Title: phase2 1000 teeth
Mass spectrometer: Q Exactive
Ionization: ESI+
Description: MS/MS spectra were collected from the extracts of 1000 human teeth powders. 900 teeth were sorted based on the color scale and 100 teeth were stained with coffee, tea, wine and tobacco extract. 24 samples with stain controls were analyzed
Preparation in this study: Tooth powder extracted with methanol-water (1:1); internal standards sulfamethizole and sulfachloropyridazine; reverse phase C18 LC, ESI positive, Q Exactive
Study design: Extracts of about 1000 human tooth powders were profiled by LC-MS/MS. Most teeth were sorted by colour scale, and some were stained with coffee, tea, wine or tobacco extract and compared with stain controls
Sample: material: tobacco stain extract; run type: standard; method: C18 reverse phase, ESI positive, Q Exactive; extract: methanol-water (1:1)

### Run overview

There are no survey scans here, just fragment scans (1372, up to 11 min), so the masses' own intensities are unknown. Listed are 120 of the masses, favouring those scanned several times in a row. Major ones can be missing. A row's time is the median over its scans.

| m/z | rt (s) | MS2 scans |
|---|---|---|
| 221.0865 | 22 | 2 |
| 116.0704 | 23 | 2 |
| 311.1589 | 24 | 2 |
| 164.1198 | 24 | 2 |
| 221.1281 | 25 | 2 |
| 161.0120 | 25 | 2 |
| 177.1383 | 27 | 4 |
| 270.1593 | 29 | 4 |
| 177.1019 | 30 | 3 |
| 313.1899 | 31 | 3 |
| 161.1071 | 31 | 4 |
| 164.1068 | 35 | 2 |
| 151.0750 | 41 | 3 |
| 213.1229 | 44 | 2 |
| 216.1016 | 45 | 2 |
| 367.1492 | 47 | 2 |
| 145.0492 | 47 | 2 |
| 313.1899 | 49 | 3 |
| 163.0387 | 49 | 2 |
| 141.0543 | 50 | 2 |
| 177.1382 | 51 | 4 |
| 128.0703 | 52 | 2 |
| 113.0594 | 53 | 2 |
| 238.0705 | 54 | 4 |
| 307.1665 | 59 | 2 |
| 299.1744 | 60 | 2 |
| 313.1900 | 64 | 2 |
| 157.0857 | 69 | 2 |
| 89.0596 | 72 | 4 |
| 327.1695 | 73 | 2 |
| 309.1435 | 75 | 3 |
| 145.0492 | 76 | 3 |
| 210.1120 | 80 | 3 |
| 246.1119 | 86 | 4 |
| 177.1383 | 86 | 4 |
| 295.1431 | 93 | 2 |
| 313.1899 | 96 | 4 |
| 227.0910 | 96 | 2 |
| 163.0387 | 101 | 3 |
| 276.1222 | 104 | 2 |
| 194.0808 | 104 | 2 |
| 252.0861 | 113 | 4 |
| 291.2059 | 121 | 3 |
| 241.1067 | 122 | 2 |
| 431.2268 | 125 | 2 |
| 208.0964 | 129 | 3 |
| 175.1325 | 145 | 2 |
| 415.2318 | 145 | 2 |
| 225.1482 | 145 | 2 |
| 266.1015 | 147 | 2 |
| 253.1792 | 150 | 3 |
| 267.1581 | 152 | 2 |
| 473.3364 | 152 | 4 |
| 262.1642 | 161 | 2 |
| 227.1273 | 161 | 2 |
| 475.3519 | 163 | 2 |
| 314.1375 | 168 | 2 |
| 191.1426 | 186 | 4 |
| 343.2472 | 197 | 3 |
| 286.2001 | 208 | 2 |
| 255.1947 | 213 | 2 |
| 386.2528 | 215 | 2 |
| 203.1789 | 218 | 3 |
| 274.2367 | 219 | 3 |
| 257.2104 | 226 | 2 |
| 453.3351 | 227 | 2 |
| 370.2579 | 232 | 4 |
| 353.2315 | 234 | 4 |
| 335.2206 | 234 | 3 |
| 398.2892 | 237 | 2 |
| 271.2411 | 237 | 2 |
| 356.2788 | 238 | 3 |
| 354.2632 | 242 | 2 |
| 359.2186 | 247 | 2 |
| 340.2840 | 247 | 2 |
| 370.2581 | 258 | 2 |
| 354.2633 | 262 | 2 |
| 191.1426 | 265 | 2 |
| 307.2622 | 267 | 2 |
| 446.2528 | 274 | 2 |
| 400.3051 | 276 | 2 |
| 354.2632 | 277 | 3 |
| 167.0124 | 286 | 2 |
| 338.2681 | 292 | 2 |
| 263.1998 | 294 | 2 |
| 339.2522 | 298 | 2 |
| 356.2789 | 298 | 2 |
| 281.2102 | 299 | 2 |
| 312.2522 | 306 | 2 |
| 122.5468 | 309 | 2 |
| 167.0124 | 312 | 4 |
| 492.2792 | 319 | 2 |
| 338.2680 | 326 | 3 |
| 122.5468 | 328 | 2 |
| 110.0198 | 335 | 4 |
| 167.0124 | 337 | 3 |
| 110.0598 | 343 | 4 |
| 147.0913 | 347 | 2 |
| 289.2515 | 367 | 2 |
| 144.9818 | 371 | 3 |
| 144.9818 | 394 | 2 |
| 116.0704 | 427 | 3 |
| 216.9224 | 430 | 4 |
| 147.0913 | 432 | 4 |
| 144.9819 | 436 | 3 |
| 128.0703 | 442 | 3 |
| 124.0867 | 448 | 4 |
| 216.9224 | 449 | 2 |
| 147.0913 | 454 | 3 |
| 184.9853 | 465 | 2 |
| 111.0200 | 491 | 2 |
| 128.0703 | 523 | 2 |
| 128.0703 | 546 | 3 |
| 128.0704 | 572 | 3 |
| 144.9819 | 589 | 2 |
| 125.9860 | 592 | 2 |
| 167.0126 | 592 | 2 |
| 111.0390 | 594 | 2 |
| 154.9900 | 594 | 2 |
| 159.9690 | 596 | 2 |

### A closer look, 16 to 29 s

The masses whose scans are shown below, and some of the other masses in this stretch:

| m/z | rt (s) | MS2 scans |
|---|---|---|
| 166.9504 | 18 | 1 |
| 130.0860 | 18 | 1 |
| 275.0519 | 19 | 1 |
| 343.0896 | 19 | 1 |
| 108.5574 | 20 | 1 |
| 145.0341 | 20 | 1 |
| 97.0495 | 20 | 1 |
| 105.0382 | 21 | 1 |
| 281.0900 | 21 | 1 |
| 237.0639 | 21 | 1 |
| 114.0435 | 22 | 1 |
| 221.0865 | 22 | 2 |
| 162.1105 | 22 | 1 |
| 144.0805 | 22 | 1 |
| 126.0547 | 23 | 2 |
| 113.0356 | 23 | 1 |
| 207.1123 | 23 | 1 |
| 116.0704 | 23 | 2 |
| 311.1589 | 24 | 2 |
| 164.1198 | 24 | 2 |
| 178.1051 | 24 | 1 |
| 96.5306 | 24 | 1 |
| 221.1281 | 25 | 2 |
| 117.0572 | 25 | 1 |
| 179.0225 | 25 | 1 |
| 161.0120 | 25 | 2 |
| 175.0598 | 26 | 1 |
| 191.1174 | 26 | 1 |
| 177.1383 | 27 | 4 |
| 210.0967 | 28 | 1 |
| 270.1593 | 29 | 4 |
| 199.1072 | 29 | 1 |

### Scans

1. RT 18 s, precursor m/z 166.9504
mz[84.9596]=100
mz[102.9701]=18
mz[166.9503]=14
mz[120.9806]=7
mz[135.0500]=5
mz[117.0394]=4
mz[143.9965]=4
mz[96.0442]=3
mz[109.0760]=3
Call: Likely inorganic or metal-containing ion.

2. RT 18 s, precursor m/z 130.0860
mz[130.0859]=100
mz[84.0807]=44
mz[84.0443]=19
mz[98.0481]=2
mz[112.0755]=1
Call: [M+H]+ of C6H11NO2; best candidate, uncertain: Pipecolic acid, O=C(O)C1CCCCN1. Class: Carboxylic acids and derivatives.
Ranked candidates for C6H11NO2 [M+H]+: 0.69 Pipecolic acid, O=C(O)C1CCCCN1 | 0.31 something else
Peak formulas, by exact mass: m/z 84.0443 C4H6NO+ | m/z 84.0807 C5H10N+ | m/z 130.0859 precursor

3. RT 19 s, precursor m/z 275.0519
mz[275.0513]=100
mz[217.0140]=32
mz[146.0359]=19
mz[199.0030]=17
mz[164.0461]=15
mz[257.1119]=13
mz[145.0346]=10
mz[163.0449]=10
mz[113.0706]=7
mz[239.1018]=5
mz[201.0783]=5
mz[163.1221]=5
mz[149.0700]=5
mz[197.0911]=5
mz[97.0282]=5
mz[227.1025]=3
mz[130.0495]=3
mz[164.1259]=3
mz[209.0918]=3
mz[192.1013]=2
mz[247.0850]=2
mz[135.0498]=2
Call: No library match. Formula: undetermined. By mass alone: 130.0495 C5H8NO3+, 113.0706 C5H9N2O+, 97.0282 C5H5O2+.

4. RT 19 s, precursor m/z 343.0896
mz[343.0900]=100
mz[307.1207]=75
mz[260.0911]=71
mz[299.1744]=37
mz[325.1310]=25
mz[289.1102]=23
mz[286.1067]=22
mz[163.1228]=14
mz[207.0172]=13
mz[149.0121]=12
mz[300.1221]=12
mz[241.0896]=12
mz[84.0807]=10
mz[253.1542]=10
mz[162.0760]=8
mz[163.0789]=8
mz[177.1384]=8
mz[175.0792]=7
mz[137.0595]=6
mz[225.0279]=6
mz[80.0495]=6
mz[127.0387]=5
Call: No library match. Formula: undetermined. By mass alone: 162.0760 C6H12NO4+, 137.0595 C8H9O2+, 127.0387 C6H7O3+, 84.0807 C5H10N+, 80.0495 C5H6N+.

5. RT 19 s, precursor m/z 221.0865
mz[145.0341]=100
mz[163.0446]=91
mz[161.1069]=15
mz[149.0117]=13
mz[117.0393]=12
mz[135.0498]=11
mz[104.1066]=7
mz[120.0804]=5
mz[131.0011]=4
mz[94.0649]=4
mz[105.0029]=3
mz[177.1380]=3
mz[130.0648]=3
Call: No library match. Formula: undetermined. By mass alone: 161.1069 C10H13N2+, 120.0804 C8H10N+.

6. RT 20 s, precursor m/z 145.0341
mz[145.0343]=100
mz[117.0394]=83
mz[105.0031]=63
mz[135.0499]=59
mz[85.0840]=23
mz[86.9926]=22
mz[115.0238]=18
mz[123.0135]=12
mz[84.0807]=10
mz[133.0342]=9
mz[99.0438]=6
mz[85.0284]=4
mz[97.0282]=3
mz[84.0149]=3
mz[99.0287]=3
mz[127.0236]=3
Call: Reads as magnesium adduct ion (MgC4H9O4+).

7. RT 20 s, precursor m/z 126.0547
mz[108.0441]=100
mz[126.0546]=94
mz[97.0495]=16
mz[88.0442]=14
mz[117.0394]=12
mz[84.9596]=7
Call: C6H8NO2+; most likely C6H7NO2 as [M+H]+. No structure assigned.
Ranked candidates for C6H7NO2 [M+H]+: 0.12 4-Aminocatechol, Nc1ccc(O)c(O)c1 | 0.88 something else
Peak formulas, by exact mass: m/z 108.0441 C6H6NO+ | m/z 126.0546 precursor

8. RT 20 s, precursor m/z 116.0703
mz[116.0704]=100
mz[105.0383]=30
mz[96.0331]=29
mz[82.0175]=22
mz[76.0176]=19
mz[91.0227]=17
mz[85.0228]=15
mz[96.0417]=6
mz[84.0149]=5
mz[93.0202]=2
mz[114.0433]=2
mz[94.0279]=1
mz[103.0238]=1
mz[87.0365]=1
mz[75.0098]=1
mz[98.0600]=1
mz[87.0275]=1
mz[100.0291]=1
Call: Ion formula C5H10NO2+; adduct and structure open. Some main peaks are unassigned, so the spectrum may be mixed.

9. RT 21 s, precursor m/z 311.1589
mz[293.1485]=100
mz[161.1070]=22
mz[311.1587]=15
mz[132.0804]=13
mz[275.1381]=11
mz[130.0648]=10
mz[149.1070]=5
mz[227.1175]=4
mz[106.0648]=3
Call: Best ion formula, uncertain: C15H23N2O5+.
Ranked candidates for C15H22N2O5 [M+H]+: 0.13 CN(C)c1ccc(C=NC2C(O)OC(CO)C(O)C2O)cc1 | 0.04 OC1COC(O)(CN2CCCC2c2cccnc2)C(O)C1O | 0.83 something else
Peak formulas, by exact mass: m/z 130.0648 C9H8N+ | m/z 132.0804 C9H10N+ | m/z 149.1070 C9H13N2+ | m/z 161.1070 C10H13N2+ | m/z 275.1381 C15H19N2O3+ | m/z 293.1485 C15H21N2O4+ | m/z 311.1587 precursor

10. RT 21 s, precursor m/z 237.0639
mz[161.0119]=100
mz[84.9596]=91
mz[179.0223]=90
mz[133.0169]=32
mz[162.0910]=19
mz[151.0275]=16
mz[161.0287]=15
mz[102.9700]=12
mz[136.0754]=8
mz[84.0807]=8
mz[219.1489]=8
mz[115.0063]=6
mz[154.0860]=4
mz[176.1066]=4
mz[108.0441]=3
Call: Reads as calcium adduct ion (CaC7H17O6+).

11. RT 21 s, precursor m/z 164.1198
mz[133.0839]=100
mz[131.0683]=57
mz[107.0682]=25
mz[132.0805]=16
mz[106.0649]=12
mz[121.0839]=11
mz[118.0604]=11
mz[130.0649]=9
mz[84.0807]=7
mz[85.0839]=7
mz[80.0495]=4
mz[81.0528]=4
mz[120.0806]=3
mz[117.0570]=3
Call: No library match. Formula: undetermined. By mass alone: 132.0805 C9H10N+, 106.0649 C7H8N+, 84.0807 C5H10N+.

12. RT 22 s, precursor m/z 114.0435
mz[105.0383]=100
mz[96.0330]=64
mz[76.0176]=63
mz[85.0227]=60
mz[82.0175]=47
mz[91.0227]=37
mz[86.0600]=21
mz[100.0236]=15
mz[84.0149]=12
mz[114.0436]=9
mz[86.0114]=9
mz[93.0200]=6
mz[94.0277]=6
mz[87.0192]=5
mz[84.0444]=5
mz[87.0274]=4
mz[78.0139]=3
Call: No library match. Formula: undetermined. Neutral losses: H2O to 96.0330, CH4O to 82.0175.

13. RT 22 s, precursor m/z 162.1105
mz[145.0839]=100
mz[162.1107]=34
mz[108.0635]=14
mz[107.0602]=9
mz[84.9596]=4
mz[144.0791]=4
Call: Ion formula C10H13N2+; adduct and structure open. What was isolated is the M+1 isotope of that ion.

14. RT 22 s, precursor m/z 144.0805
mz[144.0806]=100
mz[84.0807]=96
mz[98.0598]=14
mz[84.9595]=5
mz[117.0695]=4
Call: Ion formula C10H10N+; adduct and structure open.

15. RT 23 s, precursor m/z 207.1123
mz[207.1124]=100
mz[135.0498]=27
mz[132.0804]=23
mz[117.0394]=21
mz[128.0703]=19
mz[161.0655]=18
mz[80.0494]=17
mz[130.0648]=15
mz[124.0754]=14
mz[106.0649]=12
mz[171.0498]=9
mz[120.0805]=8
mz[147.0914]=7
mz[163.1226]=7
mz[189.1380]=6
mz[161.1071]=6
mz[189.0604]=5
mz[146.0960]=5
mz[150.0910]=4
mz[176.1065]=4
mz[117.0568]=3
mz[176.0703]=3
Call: C11H15N2O2+; most likely C11H14N2O2 as [M+H]+. No structure assigned.
Peak formulas, by exact mass: m/z 80.0494 C5H6N+ | m/z 106.0649 C7H8N+ | m/z 117.0568 C8H7N+• | m/z 120.0805 C8H10N+ | m/z 124.0754 C7H10NO+ | m/z 128.0703 C6H10NO2+ | m/z 130.0648 C9H8N+ | m/z 132.0804 C9H10N+ | m/z 146.0960 C10H12N+ | m/z 147.0914 C9H11N2+ | m/z 150.0910 C9H12NO+ | m/z 161.1071 C10H13N2+ | m/z 163.1226 C10H15N2+ | m/z 176.0703 C10H10NO2+ | m/z 207.1124 precursor

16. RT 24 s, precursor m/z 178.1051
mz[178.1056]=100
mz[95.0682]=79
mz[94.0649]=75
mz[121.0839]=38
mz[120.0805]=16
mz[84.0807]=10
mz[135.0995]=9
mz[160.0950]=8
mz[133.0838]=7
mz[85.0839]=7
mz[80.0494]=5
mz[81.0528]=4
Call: Ion formula C10H13N2O+; adduct and structure open. What was isolated is the M+1 isotope of that ion.

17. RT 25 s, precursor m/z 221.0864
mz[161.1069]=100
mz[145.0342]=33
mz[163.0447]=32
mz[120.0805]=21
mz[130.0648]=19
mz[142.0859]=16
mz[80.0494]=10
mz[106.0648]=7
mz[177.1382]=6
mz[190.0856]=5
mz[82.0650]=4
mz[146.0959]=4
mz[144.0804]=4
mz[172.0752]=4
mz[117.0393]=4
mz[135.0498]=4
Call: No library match. Formula: undetermined. By mass alone: 161.1069 C10H13N2+, 130.0648 C9H8N+, 120.0805 C8H10N+, 106.0648 C7H8N+, 80.0494 C5H6N+.

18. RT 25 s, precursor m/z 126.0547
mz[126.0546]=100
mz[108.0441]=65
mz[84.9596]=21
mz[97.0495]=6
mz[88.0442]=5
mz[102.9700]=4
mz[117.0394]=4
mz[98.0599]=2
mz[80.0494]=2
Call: C6H8NO2+; most likely C6H7NO2 as [M+H]+. No structure assigned. Class: Phenols.
Ranked candidates for C6H7NO2 [M+H]+: 0.08 4-aminobenzene-1,3-diol, Nc1ccc(O)cc1O | 0.08 4-Aminocatechol, Nc1ccc(O)c(O)c1 | 0.07 3-aminobenzene-1,2-diol, Nc1cccc(O)c1O | 0.05 2-aminobenzene-1,3-diol, Nc1c(O)cccc1O | 0.04 aminohydroquinone, Nc1cc(O)ccc1O | 0.68 something else
Peak formulas, by exact mass: m/z 108.0441 C6H6NO+ | m/z 126.0546 precursor

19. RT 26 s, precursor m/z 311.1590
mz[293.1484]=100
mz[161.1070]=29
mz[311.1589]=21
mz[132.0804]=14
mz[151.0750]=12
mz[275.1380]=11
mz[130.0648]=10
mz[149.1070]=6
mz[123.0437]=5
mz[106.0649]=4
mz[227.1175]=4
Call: Best ion formula, uncertain: C15H23N2O5+.
Ranked candidates for C15H22N2O5 [M+H]+: 0.16 OC1COC(O)(CN2CCCC2c2cccnc2)C(O)C1O | 0.10 CN(C)c1ccc(C=NC2C(O)OC(CO)C(O)C2O)cc1 | 0.07 OCC1OC(O)(CN2CCCC2c2cccnc2)C(O)C1O | 0.67 something else
Peak formulas, by exact mass: m/z 123.0437 C7H7O2+ | m/z 130.0648 C9H8N+ | m/z 132.0804 C9H10N+ | m/z 149.1070 C9H13N2+ | m/z 151.0750 C9H11O2+ | m/z 161.1070 C10H13N2+ | m/z 275.1380 C15H19N2O3+ | m/z 293.1484 C15H21N2O4+ | m/z 311.1589 precursor

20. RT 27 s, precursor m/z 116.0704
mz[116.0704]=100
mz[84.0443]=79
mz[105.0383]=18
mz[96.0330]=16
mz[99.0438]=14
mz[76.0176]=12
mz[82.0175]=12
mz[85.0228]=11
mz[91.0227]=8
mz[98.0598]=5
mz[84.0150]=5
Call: C5H10NO2+; most likely C5H9NO2 as [M+H]+. No structure assigned.
Peak formulas, by exact mass: m/z 84.0443 C4H6NO+ | m/z 98.0598 C5H8NO+ | m/z 99.0438 C5H7O2+ | m/z 116.0704 precursor

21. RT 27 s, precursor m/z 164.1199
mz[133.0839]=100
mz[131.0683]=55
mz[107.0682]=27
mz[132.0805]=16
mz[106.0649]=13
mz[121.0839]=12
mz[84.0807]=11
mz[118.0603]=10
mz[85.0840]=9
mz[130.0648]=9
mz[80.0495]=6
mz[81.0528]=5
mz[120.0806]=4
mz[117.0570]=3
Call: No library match. Formula: undetermined. By mass alone: 132.0805 C9H10N+, 106.0649 C7H8N+, 84.0807 C5H10N+, 80.0495 C5H6N+.

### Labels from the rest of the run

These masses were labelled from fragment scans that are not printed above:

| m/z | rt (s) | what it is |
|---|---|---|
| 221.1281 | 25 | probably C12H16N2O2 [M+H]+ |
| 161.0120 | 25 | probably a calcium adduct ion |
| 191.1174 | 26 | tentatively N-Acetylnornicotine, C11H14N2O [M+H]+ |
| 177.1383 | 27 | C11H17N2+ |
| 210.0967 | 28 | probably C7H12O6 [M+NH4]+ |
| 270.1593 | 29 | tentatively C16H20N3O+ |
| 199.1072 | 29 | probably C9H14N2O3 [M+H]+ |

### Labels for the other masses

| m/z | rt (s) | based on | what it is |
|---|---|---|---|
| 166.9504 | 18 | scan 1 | probably an inorganic or metal-containing ion |
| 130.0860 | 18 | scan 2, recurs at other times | tentatively Pipecolic acid, C6H11NO2 [M+H]+ (perhaps background, or a peak's tail) |
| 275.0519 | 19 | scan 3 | not assigned |
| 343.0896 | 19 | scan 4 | not assigned |
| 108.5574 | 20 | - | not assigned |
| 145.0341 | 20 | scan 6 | probably a magnesium adduct ion |
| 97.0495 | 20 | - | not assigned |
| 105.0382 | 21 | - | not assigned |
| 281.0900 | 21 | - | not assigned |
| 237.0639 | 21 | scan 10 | probably a calcium adduct ion |
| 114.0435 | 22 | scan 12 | not assigned |
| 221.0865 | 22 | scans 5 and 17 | not assigned |
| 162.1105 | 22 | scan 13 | perhaps an isotope peak of C10H13N2+ |
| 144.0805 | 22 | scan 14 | probably C10H10N+ |
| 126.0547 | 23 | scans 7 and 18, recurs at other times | probably C6H7NO2 [M+H]+ (perhaps background, or a peak's tail) |
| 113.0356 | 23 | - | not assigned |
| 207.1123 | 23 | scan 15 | probably C11H14N2O2 [M+H]+ |
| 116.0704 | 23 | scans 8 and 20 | probably C5H9NO2 [M+H]+ |
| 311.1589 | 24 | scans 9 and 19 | tentatively C15H23N2O5+ |
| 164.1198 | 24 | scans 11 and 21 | not assigned |
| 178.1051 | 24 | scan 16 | perhaps an isotope peak of C10H13N2O+ |
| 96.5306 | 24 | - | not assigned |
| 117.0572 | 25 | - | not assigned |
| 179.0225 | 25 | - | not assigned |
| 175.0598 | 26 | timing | probably [M+H-H2O]+ of the molecule that gives 210.0967 (C7H12O6) |

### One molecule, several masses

- At 28 s, 2 masses probably come from one molecule, C7H12O6: 210.0967 [M+NH4]+ and 175.0598 [M+H-H2O]+.